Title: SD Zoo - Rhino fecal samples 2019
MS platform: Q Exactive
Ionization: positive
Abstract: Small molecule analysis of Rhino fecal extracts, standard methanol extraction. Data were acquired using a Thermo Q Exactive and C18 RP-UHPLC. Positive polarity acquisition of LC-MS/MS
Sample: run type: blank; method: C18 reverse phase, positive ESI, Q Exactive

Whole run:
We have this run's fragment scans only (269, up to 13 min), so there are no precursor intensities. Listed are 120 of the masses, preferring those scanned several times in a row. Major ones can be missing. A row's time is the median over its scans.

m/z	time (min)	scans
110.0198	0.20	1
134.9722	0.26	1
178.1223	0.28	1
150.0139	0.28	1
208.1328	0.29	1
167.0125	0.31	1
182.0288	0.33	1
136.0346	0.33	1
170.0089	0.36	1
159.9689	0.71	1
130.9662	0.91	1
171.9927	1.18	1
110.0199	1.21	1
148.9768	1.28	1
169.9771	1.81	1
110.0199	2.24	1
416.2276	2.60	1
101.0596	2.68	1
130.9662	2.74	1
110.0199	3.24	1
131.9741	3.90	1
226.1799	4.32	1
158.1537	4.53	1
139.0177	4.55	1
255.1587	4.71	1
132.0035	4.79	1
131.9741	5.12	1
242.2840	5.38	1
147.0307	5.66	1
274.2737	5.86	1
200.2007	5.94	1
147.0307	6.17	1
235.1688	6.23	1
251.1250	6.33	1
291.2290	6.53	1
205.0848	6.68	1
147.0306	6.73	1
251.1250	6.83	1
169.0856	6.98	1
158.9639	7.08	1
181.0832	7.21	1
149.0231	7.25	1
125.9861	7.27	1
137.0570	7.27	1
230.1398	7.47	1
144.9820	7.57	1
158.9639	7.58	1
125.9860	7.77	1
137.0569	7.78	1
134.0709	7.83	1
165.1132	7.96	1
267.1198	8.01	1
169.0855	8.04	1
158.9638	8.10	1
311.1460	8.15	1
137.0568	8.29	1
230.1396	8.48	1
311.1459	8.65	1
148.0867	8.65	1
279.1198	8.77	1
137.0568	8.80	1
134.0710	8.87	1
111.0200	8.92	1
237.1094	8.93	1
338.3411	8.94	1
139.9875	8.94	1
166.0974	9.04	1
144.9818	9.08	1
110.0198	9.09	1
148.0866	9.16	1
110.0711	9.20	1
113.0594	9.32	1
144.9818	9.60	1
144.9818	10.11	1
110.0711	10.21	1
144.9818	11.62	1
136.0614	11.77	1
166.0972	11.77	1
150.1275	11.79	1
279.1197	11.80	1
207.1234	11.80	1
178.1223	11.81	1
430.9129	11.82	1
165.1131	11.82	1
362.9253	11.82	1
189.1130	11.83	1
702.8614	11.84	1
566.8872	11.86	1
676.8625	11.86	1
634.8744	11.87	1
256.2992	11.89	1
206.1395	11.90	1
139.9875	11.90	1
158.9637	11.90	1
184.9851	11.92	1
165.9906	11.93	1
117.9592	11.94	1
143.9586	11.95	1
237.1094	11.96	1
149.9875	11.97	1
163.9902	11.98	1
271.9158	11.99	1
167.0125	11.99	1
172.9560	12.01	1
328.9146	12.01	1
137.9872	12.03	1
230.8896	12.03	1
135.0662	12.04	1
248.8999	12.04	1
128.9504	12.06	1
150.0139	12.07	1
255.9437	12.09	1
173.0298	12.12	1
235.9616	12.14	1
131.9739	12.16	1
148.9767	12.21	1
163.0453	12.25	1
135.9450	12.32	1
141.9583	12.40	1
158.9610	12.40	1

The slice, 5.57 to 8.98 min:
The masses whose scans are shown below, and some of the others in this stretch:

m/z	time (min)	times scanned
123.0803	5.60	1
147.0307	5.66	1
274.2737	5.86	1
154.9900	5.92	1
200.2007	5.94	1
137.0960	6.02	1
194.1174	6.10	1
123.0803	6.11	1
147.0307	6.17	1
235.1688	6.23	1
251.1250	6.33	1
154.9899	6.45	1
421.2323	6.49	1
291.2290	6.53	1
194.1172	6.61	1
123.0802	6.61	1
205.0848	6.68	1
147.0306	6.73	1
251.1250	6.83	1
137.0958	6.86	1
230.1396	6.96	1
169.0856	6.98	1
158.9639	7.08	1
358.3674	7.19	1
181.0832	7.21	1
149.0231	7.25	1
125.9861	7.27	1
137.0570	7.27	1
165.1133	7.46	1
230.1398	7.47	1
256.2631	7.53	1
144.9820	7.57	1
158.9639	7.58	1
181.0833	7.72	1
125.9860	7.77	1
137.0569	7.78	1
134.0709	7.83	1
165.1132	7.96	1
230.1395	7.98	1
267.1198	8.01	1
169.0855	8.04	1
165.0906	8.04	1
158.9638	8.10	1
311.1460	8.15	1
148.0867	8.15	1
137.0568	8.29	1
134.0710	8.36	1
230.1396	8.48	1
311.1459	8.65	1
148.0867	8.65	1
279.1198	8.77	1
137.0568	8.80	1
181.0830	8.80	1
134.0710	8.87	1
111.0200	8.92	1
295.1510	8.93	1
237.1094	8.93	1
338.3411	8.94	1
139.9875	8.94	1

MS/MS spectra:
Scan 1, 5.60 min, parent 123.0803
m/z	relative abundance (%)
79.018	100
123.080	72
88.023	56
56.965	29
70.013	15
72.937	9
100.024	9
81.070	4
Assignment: Ion C8H11O+, likely [M+H]+ of C8H10O; structure open.

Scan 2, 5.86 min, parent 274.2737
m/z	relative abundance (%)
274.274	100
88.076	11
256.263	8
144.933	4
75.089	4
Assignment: [M+H]+ of C16H35NO2; a weak lead is Lauryldiethanolamine, CCCCCCCCCCCCN(CCO)CCO or something close to it. (p = 0.53).
Peaks: 274.274: C16H36NO2+ (precursor); 256.263: C16H34NO+ loss of H2O; 88.076: C4H10NO+
Candidates, with the chance of each: Lauryldiethanolamine, CCCCCCCCCCCCN(CCO)CCO as [M+H]+ (0.48); Palmitic acid, CCCCCCCCCCCCCCCC(=O)O as [M+NH4]+ (0.06); none of these (0.46)

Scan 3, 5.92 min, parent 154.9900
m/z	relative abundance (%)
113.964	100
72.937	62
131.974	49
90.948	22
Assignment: Likely inorganic or metal-containing ion. (p = 0.80)

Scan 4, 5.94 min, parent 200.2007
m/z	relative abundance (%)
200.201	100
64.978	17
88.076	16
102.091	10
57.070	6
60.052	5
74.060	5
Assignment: The ion is C12H26NO+. (p = 1.00).
Peaks: 200.201: C12H26NO+ (precursor); 102.091: C5H12NO+ loss of C7H14; 88.076: C4H10NO+; 74.060: C3H8NO+; 57.070: C4H9+

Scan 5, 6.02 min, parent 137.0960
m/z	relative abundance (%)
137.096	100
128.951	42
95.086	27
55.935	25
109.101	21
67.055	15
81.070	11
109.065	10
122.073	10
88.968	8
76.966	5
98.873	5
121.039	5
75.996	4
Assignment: The ion is C9H13O+.

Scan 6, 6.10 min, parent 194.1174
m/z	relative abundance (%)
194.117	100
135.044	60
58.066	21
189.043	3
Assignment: Tentatively (4-carboxyphenyl)methyl-trimethylazanium, C[N+](C)(C)Cc1ccc(C(=O)O)cc1 (C11H16NO2, [M]+). (p = 0.57).
Peaks: 194.117: C11H16NO2+ (precursor); 135.044: C8H7O2+ loss of C3H9N; 58.066: C3H8N+
Candidates for C11H16NO2 [M]+, with the chance of each: (4-carboxyphenyl)methyl-trimethylazanium, C[N+](C)(C)Cc1ccc(C(=O)O)cc1 (0.57); (3-carboxyphenyl)methyl-trimethylazanium, C[N+](C)(C)Cc1cccc(C(=O)O)c1 (0.06); none of these (0.37)

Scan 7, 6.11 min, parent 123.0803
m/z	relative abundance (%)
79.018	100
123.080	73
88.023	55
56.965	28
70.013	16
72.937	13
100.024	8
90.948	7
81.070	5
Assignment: Ion C8H11O+, likely [M+H]+ of C8H10O; structure open.

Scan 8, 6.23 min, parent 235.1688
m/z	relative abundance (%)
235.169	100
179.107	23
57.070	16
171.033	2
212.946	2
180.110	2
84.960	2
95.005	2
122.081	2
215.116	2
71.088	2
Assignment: Ion C15H23O2+, likely [M+H]+ of C15H22O2; structure open. A better scan would help confirm this. (p = 0.83).
Peaks: 235.169: C15H23O2+ (precursor); 179.107: C11H15O2+ loss of C4H8; 57.070: C4H9+
Candidates for C15H22O2 [M+H]+, with the chance of each: 3,5-Ditert-butyl-4-hydroxybenzaldehyde, CC(C)(C)c1cc(C=O)cc(C(C)(C)C)c1O (0.41); 3,5-Di-tert-butylsalicylaldehyde, CC(C)(C)c1cc(C=O)c(O)c(C(C)(C)C)c1 (0.07); none of these (0.52)

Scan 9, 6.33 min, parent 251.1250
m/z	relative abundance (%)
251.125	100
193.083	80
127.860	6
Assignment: The ion is C12H20NaO4+. A better scan would help confirm this. (p = 0.93).
Peaks: 251.125: C12H20NaO4+ (precursor); 193.083: C9H14NaO3+ loss of C3H6O

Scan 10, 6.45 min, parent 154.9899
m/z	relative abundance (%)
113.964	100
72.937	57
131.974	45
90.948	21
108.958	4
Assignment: Likely inorganic or metal-containing ion. (p = 0.80)

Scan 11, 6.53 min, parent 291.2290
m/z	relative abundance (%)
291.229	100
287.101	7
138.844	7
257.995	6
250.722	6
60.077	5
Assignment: The ion is C17H32NaO2+. Another ion of the same compound would help confirm this.

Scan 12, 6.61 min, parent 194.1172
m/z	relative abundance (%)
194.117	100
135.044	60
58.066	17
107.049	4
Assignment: Tentatively (4-carboxyphenyl)methyl-trimethylazanium, C[N+](C)(C)Cc1ccc(C(=O)O)cc1 (C11H16NO2, [M]+). (p = 0.58).
Peaks: 194.117: C11H16NO2+ (precursor); 135.044: C8H7O2+ loss of C3H9N; 107.049: C7H7O+ loss of C4H9NO; 58.066: C3H8N+
Candidates for C11H16NO2 [M]+, with the chance of each: (4-carboxyphenyl)methyl-trimethylazanium, C[N+](C)(C)Cc1ccc(C(=O)O)cc1 (0.58); (3-carboxyphenyl)methyl-trimethylazanium, C[N+](C)(C)Cc1cccc(C(=O)O)c1 (0.06); none of these (0.36)

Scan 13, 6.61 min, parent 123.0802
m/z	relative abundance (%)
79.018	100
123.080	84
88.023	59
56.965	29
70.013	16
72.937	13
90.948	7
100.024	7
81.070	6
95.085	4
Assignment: Ion C8H11O+, likely [M+H]+ of C8H10O; structure open.

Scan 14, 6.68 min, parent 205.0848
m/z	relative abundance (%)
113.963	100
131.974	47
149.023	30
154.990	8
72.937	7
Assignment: Tentative composition C12H13O3+. A better scan would help confirm this. Some main peaks are unassigned, so the spectrum may be mixed.

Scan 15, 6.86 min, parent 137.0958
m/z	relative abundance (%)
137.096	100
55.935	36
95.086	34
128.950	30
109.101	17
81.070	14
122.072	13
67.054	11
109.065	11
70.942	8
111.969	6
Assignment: The ion is C9H13O+. (p = 1.00).
Peaks: 137.096: C9H13O+ (precursor); 122.072: C8H10O+•; 109.101: C8H13+ loss of CO; 109.065: C7H9O+ loss of C2H4; 95.086: C7H11+ loss of C2H2O; 81.070: C6H9+ loss of C3H4O; 67.054: C5H7+ loss of C4H6O

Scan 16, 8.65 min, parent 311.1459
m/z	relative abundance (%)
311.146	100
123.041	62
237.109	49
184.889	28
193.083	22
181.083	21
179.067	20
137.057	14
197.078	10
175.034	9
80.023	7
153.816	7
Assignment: Ion C14H24NaO6+, likely [M+Na]+ of C14H24O6; structure open. (p = 0.82).
Peaks: 311.146: C14H24NaO6+ (precursor); 237.109: C11H18NaO4+ loss of C3H6O2; 197.078: C8H14NaO4+; 193.083: C9H14NaO3+; 181.083: C8H14NaO3+; 179.067: C8H12NaO3+; 137.057: C6H10NaO2+; 123.041: C5H8NaO2+

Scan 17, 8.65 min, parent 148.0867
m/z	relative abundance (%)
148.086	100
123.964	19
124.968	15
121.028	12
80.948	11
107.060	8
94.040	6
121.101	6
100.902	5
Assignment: Tentative composition C8H10N3+.

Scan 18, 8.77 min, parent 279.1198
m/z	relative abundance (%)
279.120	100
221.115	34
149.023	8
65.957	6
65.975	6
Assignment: Tentative composition C13H20NaO5+. A better scan would help confirm this. (p = 0.69).
Peaks: 279.120: C13H20NaO5+ (precursor); 221.115: C11H18NaO3+ loss of C2H2O2; 149.023: C8H5O3+

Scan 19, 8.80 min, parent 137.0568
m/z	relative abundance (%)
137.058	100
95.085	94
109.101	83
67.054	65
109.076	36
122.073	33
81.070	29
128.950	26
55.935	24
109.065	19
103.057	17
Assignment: By mass alone: 81.070 C6H9+, 67.054 C5H7+.

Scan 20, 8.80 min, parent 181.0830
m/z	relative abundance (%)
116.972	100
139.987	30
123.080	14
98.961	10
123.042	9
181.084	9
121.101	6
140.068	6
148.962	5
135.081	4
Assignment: Tentative composition C8H14NaO3+. May be an in-source fragment. Some main peaks are unassigned, so the spectrum may be mixed.

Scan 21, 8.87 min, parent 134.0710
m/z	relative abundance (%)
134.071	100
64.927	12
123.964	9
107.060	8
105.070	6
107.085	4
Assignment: The ion is C7H8N3+. A better scan would help confirm this.

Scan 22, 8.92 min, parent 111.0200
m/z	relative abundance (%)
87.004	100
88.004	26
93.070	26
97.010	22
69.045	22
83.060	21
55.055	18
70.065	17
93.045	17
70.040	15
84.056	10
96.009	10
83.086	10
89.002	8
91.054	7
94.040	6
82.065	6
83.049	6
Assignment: No annotation.

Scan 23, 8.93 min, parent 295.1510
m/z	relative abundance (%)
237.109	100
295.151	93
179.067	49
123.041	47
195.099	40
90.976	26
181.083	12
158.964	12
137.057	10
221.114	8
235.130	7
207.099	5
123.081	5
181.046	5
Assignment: Tentative composition C14H24NaO5+. (p = 0.58).
Peaks: 295.151: C14H24NaO5+ (precursor); 237.109: C11H18NaO4+ loss of C3H6O; 235.130: C12H20NaO3+ loss of C2H4O2; 221.114: C11H18NaO3+ loss of C3H6O2; 207.099: C10H16NaO3+ loss of C4H8O2; 195.099: C9H16NaO3+; 181.083: C8H14NaO3+; 179.067: C8H12NaO3+; 137.057: C6H10NaO2+; 123.081: C8H11O+; 123.041: C5H8NaO2+

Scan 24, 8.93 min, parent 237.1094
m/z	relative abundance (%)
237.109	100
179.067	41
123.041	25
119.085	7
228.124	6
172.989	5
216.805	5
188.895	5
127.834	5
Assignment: Tentative composition C11H18NaO4+. (p = 0.83).
Peaks: 237.109: C11H18NaO4+ (precursor); 179.067: C8H12NaO3+ loss of C3H6O; 123.041: C5H8NaO2+; 119.085: C9H11+

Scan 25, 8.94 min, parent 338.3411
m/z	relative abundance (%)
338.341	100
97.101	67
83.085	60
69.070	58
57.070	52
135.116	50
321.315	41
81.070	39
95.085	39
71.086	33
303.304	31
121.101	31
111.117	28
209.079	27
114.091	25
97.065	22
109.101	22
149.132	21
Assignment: Ion C22H44NO+, likely [M+H]+ of C22H43NO; structure open. (p = 0.94). Class: Fatty Acyls.
Peaks: 338.341: C22H44NO+ (precursor); 321.315: C22H41O+ loss of NH3; 303.304: C22H39+ loss of H2O + NH3; 149.132: C11H17+; 135.116: C10H15+; 121.101: C9H13+; 114.091: C6H12NO+; 111.117: C8H15+; 109.101: C8H13+; 97.101: C7H13+; 97.065: C6H9O+; 95.085: C7H11+; 83.085: C6H11+; 81.070: C6H9+; 71.086: C5H11+; 69.070: C5H9+; 57.070: C4H9+

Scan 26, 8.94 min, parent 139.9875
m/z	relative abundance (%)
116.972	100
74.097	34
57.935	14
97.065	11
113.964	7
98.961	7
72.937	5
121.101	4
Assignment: Likely inorganic or metal-containing ion. (p = 0.80)

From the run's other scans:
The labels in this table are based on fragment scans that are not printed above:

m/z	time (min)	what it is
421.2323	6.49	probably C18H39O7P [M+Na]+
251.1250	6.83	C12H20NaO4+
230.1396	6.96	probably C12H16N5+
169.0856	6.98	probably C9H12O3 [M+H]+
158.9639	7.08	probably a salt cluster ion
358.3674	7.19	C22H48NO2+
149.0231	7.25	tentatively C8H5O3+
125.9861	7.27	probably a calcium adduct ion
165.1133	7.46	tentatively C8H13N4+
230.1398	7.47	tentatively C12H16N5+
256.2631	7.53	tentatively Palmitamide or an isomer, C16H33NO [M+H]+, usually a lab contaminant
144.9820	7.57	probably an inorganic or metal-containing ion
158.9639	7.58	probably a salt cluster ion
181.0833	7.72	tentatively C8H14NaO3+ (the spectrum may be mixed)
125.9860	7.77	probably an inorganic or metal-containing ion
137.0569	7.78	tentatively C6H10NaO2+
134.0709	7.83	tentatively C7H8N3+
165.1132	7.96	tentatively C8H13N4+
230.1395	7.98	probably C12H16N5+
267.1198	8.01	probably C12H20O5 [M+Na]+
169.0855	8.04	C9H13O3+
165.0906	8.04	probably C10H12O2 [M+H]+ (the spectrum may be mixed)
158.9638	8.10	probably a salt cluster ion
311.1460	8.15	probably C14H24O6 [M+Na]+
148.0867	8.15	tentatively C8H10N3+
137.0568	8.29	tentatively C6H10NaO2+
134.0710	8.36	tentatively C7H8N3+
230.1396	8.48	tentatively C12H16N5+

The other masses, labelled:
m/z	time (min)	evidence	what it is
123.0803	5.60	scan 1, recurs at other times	probably C8H10O [M+H]+ (perhaps background, or a peak's tail)
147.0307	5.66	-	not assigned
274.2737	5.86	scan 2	tentatively Lauryldiethanolamine or an isomer, C16H35NO2 [M+H]+, usually a lab contaminant
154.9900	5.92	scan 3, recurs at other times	probably an inorganic or metal-containing ion (perhaps background, or a peak's tail)
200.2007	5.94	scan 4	C12H26NO+
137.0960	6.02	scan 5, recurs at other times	probably C9H13O+ (perhaps background, or a peak's tail)
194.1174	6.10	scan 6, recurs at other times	tentatively (4-carboxyphenyl)methyl-trimethylazanium, C11H16NO2 [M]+, usually a lab contaminant (perhaps background, or a peak's tail)
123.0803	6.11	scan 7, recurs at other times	probably C8H10O [M+H]+ (perhaps background, or a peak's tail)
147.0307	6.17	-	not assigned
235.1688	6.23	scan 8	probably C15H22O2 [M+H]+
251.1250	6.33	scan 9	probably C12H20NaO4+
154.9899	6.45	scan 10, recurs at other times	probably an inorganic or metal-containing ion (perhaps background, or a peak's tail)
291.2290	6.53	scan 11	probably C17H32NaO2+
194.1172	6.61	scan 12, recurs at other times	tentatively (4-carboxyphenyl)methyl-trimethylazanium, C11H16NO2 [M]+, usually a lab contaminant (perhaps background, or a peak's tail)
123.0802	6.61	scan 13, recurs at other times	probably C8H10O [M+H]+ (perhaps background, or a peak's tail)
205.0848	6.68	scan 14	tentatively C12H13O3+ (the spectrum may be mixed)
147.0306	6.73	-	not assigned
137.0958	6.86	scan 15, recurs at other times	C9H13O+ (perhaps background, or a peak's tail)
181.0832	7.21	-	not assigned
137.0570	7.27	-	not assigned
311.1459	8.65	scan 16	probably C14H24O6 [M+Na]+
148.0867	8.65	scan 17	tentatively C8H10N3+
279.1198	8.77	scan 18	tentatively C13H20NaO5+
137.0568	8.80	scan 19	not assigned
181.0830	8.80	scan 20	tentatively C8H14NaO3+ (the spectrum may be mixed)
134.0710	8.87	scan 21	probably C7H8N3+
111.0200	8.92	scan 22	not assigned
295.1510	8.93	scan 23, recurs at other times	tentatively C14H24NaO5+ (perhaps background, or a peak's tail)
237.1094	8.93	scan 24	tentatively C11H18NaO4+
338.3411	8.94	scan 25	probably C22H43NO [M+H]+
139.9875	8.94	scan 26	probably an inorganic or metal-containing ion